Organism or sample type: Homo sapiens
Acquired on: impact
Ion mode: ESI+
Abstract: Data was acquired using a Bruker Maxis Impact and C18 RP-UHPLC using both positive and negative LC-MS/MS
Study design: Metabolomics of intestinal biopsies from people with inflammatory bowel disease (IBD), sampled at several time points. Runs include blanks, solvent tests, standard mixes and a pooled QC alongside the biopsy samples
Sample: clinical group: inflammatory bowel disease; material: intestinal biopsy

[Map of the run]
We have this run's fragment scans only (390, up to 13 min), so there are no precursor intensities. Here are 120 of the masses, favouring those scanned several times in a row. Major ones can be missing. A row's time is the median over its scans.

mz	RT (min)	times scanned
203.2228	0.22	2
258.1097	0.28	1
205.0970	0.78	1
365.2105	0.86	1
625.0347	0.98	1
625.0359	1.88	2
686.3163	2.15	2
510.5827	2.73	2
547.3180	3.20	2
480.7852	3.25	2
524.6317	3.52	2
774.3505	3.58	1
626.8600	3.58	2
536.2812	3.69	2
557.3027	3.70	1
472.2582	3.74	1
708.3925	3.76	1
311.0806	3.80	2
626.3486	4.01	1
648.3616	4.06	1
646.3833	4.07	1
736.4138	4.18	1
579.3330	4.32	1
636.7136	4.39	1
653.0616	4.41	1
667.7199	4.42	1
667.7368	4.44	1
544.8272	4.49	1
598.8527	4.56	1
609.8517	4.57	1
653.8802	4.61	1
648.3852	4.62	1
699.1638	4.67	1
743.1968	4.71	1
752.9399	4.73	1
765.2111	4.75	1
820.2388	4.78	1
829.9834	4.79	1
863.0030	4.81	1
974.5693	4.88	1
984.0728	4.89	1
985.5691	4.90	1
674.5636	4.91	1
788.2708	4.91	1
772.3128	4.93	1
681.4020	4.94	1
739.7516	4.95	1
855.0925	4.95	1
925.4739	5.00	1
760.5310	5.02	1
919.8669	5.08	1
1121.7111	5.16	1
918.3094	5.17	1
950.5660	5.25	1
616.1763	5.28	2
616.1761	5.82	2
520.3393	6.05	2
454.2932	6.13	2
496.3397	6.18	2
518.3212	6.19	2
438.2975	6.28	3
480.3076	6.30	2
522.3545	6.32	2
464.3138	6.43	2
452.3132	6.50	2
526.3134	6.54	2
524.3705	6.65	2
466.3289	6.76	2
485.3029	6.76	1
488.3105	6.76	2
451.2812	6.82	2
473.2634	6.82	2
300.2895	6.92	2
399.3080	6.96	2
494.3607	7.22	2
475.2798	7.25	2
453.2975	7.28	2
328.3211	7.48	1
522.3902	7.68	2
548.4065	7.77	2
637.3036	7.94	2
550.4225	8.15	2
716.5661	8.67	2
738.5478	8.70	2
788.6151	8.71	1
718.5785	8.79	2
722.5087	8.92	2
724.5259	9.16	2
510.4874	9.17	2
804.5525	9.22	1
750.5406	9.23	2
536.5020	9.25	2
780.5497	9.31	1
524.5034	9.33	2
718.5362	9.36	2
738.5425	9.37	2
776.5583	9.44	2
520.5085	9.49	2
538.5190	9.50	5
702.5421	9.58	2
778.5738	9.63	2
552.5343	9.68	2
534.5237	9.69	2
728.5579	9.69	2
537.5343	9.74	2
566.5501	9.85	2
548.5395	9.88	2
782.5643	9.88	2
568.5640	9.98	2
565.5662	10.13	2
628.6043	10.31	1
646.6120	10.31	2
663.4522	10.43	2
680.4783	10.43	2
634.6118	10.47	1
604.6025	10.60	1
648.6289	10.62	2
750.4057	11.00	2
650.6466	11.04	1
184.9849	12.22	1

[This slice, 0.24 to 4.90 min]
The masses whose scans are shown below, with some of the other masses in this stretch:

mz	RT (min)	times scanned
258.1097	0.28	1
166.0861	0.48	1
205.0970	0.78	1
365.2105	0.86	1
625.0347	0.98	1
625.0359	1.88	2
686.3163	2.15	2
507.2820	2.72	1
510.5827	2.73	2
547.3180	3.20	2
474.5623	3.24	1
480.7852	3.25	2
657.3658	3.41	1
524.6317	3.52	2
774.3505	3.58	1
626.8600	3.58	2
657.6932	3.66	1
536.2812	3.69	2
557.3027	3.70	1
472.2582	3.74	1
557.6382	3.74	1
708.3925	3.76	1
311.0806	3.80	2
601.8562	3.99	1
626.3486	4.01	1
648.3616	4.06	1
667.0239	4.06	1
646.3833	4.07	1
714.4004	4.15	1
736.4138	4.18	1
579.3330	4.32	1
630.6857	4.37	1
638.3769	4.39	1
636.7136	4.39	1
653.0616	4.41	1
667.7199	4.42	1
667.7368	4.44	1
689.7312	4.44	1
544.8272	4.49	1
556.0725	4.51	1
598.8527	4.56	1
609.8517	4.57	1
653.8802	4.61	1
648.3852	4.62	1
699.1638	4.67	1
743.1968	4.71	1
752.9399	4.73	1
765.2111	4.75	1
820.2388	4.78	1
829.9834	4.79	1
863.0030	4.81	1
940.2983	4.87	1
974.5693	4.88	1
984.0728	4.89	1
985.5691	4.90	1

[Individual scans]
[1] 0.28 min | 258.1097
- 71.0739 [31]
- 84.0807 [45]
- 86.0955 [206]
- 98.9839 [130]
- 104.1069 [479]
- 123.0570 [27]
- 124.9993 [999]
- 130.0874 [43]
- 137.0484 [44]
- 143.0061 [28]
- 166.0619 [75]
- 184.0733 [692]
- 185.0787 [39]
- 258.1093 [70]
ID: [M+H]+ of Glycero-3-phosphocholine (C8H20NO6P); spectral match. C[N+](C)(C)CCOP(=O)([O-])OCC(O)CO.
Assigned peaks:
258.1093 C8H21NO6P+ precursor
184.0733 C5H15NO4P+ phosphocholine head group
166.0619 C5H13NO3P+ (C3H8O3 lost)
124.9993 C2H6O4P+ (C6H15NO2 lost)
104.1069 C5H14NO+ choline
98.9839 H4O4P+ (C8H17NO2 lost)
86.0955 C5H12N+ (C3H9O6P lost)

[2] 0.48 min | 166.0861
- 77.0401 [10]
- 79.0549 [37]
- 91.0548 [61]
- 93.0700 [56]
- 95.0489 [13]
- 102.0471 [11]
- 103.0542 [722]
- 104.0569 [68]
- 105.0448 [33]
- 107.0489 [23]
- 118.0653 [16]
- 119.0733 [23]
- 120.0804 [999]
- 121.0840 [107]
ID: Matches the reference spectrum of Phenylalanine. Formula C9H11NO2, ion [M+H]+, structure OC(=O)C(N)Cc1ccccc1. Stereochemistry is not determined.
Assigned peaks:
118.0653 C8H8N+ (CH4O2 lost)
107.0489 C7H7O+ (C2H5NO lost)
103.0542 C8H7+ (CH5NO2 lost)
95.0489 C6H7O+ (C3H5NO lost)
93.0700 C7H9+ (C2H3NO2 lost)
91.0548 C7H7+ benzyl/tropylium
79.0549 C6H7+ (C3H5NO2 lost)

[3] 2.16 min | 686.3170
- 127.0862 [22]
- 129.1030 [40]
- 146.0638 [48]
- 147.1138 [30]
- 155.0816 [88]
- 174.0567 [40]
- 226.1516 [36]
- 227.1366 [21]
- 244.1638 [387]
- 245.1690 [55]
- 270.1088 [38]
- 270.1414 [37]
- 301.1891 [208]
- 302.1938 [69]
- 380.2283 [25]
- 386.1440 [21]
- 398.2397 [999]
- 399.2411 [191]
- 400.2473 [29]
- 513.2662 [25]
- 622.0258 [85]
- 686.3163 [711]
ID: C29H48N7O10S+; most likely C29H47N7O10S as [M+H]+. No structure assigned. (p = 0.93).
Possible structures for C29H47N7O10S [M+H]+ (probability):
CSCCC(NC(C)=O)C(=O)NC(CC(=O)O)C(=O)N1CCCC1C(=O)NCC(=O)N1CCCC1C(=O)NC(CCCCN)C(=O)O (in silico), p=21%
not listed, p=79%
Assigned peaks:
686.3163 C29H48N7O10S+ precursor
398.2397 C18H32N5O5+
155.0816 C7H11N2O2+
146.0638 C6H12NOS+

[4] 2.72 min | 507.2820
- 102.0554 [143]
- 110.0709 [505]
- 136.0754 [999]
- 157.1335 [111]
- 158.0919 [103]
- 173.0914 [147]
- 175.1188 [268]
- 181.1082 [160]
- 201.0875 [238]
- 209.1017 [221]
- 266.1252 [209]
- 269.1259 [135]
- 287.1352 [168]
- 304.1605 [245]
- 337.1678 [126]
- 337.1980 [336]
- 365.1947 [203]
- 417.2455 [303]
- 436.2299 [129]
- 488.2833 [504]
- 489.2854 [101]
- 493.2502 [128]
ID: Low-mass fragments fit 173.0914 C7H13N2O3+, 158.0919 C6H12N3O2+, 157.1335 C8H17N2O+, 136.0754 C8H10NO+, 110.0709 C5H8N3+, 102.0554 C4H8NO2+. Commonly read as 136.0754 (tyrosine immonium), 110.0709 (histidine immonium), though other structures fit.

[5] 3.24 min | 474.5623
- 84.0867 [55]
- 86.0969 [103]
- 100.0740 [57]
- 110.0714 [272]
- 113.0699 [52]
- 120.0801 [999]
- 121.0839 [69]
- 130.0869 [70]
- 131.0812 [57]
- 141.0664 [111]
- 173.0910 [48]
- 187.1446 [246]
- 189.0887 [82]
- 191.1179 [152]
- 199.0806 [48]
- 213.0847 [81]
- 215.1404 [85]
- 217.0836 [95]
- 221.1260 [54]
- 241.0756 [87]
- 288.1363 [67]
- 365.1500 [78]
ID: Low-mass fragments fit 131.0812 C5H11N2O2+, 110.0714 C5H8N3+, 86.0969 C5H12N+. Commonly read as 110.0714 (histidine immonium), though other structures fit.

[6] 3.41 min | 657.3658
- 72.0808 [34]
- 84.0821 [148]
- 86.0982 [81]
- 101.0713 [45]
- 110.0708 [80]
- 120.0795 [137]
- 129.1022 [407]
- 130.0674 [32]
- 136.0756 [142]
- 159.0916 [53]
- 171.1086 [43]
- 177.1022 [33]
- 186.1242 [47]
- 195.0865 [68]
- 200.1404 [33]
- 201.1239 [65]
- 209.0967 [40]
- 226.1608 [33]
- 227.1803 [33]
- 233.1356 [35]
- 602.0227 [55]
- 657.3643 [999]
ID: Low-mass fragments fit 159.0916 C10H11N2+, 136.0756 C8H10NO+, 110.0708 C5H8N3+, 101.0713 C4H9N2O+, 72.0808 C4H10N+. Commonly read as 136.0756 (tyrosine immonium), 110.0708 (histidine immonium), though other structures fit.

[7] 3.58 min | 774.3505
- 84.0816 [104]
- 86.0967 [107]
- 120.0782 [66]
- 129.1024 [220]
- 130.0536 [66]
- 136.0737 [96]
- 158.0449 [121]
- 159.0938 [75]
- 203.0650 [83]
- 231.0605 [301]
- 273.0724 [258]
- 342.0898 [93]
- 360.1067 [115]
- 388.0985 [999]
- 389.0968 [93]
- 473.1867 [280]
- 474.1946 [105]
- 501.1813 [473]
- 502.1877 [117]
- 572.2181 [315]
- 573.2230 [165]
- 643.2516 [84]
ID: Ion formula probably C32H52N7O15+. (p = 0.55).
Assigned peaks:
573.2230 C20H37N4O15+
572.2181 C23H34N5O12+
360.1067 C18H18NO7+
231.0605 C8H11N2O6+
158.0449 C6H8NO4+
86.0967 C5H12N+
84.0816 C5H10N+

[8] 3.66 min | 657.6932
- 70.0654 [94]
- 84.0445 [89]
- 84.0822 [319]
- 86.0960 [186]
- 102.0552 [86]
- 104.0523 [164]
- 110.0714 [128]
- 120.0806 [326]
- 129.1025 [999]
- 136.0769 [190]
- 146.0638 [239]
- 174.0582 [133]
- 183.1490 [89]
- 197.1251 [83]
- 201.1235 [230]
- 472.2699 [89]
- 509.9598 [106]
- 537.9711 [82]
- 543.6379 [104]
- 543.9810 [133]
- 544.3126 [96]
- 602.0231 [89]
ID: Low-mass fragments fit 110.0714 C5H8N3+, 102.0552 C4H8NO2+, 86.0960 C5H12N+, 84.0445 C4H6NO+, 70.0654 C4H8N+. Commonly read as 86.0960 (leucine or isoleucine immonium), though other structures fit.

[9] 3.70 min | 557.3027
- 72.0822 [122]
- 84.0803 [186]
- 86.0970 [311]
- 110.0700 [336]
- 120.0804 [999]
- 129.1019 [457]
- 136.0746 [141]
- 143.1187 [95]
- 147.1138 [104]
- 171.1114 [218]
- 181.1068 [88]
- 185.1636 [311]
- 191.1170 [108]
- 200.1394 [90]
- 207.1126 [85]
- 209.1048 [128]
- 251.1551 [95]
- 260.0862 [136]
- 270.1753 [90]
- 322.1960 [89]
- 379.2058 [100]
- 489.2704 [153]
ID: Low-mass fragments fit 84.0803 C5H10N+. Commonly read as 84.0803 (lysine or pipecolate immonium), though other structures fit.

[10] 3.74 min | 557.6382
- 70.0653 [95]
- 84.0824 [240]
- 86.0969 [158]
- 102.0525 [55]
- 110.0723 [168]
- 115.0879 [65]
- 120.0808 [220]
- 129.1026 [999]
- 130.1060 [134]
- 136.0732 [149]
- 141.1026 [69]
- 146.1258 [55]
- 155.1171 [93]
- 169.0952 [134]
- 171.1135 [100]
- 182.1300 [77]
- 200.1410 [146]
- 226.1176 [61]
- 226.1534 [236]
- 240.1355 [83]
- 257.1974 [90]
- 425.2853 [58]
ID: Low-mass fragments fit 141.1026 C7H13N2O+, 86.0969 C5H12N+, 70.0653 C4H8N+. Commonly read as 86.0969 (leucine or isoleucine immonium), though other structures fit.

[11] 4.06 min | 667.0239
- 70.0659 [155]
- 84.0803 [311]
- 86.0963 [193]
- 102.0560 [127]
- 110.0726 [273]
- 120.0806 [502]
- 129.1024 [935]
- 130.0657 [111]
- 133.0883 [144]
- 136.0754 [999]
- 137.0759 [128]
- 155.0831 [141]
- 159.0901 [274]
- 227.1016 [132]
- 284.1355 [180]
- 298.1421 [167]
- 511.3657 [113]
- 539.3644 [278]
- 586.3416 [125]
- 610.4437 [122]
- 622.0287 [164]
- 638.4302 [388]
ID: Low-mass fragments fit 136.0754 C8H10NO+, 86.0963 C5H12N+, 84.0803 C5H10N+. Commonly read as 136.0754 (tyrosine immonium), 86.0963 (leucine or isoleucine immonium), 84.0803 (lysine or pipecolate immonium), though other structures fit.

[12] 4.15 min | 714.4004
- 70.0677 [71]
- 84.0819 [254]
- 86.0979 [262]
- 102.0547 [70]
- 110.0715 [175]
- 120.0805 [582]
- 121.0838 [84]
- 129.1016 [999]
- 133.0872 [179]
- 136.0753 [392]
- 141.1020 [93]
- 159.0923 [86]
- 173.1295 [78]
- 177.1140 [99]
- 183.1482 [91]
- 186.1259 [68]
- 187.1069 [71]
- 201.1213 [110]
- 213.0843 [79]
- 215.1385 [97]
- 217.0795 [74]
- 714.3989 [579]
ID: Low-mass fragments fit 141.1020 C7H13N2O+, 136.0753 C8H10NO+, 102.0547 C4H8NO2+. Commonly read as 136.0753 (tyrosine immonium), though other structures fit.

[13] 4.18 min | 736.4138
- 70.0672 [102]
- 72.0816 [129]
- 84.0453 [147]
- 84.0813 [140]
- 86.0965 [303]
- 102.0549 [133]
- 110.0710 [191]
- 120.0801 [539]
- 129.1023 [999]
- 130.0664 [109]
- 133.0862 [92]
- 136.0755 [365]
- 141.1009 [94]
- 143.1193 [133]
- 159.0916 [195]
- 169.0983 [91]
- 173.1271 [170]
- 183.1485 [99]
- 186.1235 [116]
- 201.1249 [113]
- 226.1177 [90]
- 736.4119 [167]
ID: Low-mass fragments fit 159.0916 C10H11N2+, 136.0755 C8H10NO+, 133.0862 C6H13O3+, 110.0710 C5H8N3+, 102.0549 C4H8NO2+, 86.0965 C5H12N+, 84.0813 C5H10N+. Commonly read as 159.0916 (tryptophan immonium), 136.0755 (tyrosine immonium), 110.0710 (histidine immonium), though other structures fit.

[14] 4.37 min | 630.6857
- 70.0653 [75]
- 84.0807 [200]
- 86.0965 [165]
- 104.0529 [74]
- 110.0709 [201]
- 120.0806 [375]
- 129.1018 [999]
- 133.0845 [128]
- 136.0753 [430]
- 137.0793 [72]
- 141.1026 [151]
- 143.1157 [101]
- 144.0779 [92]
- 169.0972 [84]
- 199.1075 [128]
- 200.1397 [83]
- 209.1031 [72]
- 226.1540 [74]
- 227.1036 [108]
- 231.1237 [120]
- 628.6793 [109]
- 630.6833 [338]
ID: Low-mass fragments fit 169.0972 C8H13N2O2+, 141.1026 C7H13N2O+, 136.0753 C8H10NO+, 110.0709 C5H8N3+, 86.0965 C5H12N+, 84.0807 C5H10N+, 70.0653 C4H8N+. Commonly read as 136.0753 (tyrosine immonium), 110.0709 (histidine immonium), 86.0965 (leucine or isoleucine immonium), though other structures fit.

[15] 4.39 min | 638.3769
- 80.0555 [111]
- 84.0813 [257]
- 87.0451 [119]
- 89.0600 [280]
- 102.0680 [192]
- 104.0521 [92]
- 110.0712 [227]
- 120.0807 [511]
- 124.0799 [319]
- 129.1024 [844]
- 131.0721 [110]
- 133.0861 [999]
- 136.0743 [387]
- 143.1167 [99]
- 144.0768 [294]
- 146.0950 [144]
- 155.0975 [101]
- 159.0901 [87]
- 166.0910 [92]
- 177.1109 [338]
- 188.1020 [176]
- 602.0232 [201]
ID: Low-mass fragments fit 144.0768 C5H10N3O2+, 133.0861 C6H13O3+, 110.0712 C5H8N3+, 89.0600 C4H9O2+, 84.0813 C5H10N+. Commonly read as 133.0861 (polyethylene glycol unit), 110.0712 (histidine immonium), 89.0600 (polyethylene glycol unit), though other structures fit.

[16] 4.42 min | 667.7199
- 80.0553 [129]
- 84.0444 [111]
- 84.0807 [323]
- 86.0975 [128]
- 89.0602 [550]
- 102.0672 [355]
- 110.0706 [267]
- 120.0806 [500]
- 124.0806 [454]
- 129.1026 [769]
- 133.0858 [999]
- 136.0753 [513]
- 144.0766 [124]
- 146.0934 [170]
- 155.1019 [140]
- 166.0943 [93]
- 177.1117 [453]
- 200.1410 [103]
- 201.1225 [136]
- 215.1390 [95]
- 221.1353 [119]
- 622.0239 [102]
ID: Low-mass fragments fit 144.0766 C5H10N3O2+, 136.0753 C8H10NO+, 133.0858 C6H13O3+, 110.0706 C5H8N3+, 89.0602 C4H9O2+, 84.0807 C5H10N+, 84.0444 C4H6NO+. Commonly read as 136.0753 (tyrosine immonium), 133.0858 (polyethylene glycol unit), 110.0706 (histidine immonium), though other structures fit.

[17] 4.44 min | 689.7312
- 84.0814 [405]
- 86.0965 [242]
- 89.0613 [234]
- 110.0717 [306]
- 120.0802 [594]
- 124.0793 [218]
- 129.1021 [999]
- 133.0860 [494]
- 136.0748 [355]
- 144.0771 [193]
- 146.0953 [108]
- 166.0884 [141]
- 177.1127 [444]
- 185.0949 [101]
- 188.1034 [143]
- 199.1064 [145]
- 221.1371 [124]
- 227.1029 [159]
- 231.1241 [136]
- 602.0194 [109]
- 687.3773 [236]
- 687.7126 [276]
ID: Low-mass fragments fit 133.0860 C6H13O3+, 86.0965 C5H12N+. Commonly read as 133.0860 (polyethylene glycol unit), 86.0965 (leucine or isoleucine immonium), though other structures fit.

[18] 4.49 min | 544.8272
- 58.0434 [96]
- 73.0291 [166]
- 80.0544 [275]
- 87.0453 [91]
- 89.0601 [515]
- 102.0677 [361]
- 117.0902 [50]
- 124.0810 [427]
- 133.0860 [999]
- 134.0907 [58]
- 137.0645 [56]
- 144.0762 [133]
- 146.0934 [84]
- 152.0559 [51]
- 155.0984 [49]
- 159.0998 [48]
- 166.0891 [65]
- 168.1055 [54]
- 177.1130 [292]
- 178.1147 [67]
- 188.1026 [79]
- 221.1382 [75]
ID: Low-mass fragments fit 144.0762 C5H10N3O2+, 133.0860 C6H13O3+, 89.0601 C4H9O2+. Commonly read as 133.0860 (polyethylene glycol unit), 89.0601 (polyethylene glycol unit), though other structures fit.

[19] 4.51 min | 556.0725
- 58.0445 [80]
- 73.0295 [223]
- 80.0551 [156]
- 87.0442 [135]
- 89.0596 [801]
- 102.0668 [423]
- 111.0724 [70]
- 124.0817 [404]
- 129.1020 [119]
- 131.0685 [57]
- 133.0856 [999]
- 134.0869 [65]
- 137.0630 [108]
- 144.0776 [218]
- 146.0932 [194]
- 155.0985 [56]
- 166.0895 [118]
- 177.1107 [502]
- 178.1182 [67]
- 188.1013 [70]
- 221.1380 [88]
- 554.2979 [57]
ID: Low-mass fragments fit 133.0856 C6H13O3+, 89.0596 C4H9O2+, 87.0442 C4H7O2+. Commonly read as 133.0856 (polyethylene glycol unit), 89.0596 (polyethylene glycol unit), though other structures fit.

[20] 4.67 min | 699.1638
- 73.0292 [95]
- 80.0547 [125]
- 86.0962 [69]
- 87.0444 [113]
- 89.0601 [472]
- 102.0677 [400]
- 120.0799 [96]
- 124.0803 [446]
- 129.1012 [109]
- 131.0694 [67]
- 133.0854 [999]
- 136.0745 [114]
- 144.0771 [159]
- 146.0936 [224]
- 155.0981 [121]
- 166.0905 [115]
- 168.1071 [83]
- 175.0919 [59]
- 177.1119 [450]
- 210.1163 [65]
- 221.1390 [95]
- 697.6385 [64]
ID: Best formula C26H25F3N8O12 as [M+H]+; not identified further.
Assigned peaks:
210.1163 C6H14F2N5O+
177.1119 C8H17O4+
144.0771 C5H10N3O2+
133.0854 C6H13O3+
131.0694 C6H11O3+
89.0601 C4H9O2+
87.0444 C4H7O2+
86.0962 C5H12N+
73.0292 C3H5O2+

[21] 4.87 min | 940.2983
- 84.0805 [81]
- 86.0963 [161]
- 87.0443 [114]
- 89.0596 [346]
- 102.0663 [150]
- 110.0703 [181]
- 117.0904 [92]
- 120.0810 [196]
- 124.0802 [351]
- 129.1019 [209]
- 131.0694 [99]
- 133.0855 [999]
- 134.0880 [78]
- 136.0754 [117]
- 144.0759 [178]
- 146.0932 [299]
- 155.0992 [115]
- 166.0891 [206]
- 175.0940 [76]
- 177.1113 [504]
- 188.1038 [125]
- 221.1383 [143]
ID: Low-mass fragments fit 144.0759 C5H10N3O2+, 136.0754 C8H10NO+, 133.0855 C6H13O3+, 102.0663 C3H8N3O+, 89.0596 C4H9O2+, 87.0443 C4H7O2+, 86.0963 C5H12N+, 84.0805 C5H10N+. Commonly read as 133.0855 (polyethylene glycol unit), 89.0596 (polyethylene glycol unit), 86.0963 (leucine or isoleucine immonium), though other structures fit.

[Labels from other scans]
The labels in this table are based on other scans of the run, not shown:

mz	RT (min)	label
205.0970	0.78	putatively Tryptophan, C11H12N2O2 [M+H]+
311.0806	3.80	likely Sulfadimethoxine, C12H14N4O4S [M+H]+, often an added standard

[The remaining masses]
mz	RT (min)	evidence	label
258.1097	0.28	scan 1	putatively Glycero-3-phosphocholine, C8H20NO6P [M+H]+
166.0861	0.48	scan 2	putatively Phenylalanine, C9H11NO2 [M+H]+
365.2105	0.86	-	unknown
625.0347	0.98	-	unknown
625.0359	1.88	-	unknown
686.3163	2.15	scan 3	probably C29H47N7O10S [M+H]+
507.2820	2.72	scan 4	unknown
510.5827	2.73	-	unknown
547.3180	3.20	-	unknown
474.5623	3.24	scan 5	unknown
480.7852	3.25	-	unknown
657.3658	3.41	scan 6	unknown
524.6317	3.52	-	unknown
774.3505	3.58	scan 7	tentatively C32H52N7O15+
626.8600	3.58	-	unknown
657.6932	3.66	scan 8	unknown
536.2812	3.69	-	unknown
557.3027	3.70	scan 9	unknown
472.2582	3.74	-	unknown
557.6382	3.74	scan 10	unknown
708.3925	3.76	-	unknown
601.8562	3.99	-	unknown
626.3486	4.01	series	probably an ethoxylated polymer, in a series 44.026 Da apart in neutral mass
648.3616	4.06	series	probably an ethoxylated polymer, in a series 44.026 Da apart in neutral mass
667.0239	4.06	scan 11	unknown
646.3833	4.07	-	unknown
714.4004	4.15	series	probably an ethoxylated polymer, in a series 44.026 Da apart in neutral mass
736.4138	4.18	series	probably an ethoxylated polymer, in a series 44.026 Da apart in neutral mass
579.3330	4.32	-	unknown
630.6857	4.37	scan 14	unknown
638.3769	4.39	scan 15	unknown
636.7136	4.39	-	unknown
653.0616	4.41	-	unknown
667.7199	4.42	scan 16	unknown
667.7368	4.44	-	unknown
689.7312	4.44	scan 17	unknown
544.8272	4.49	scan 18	unknown
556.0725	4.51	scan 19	unknown
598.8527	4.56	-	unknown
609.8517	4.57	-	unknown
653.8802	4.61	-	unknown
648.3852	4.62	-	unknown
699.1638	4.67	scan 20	probably C26H25F3N8O12 [M+H]+
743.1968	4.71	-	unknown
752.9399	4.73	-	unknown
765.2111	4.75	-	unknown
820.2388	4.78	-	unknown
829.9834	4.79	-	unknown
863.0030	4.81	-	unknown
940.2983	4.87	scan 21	unknown
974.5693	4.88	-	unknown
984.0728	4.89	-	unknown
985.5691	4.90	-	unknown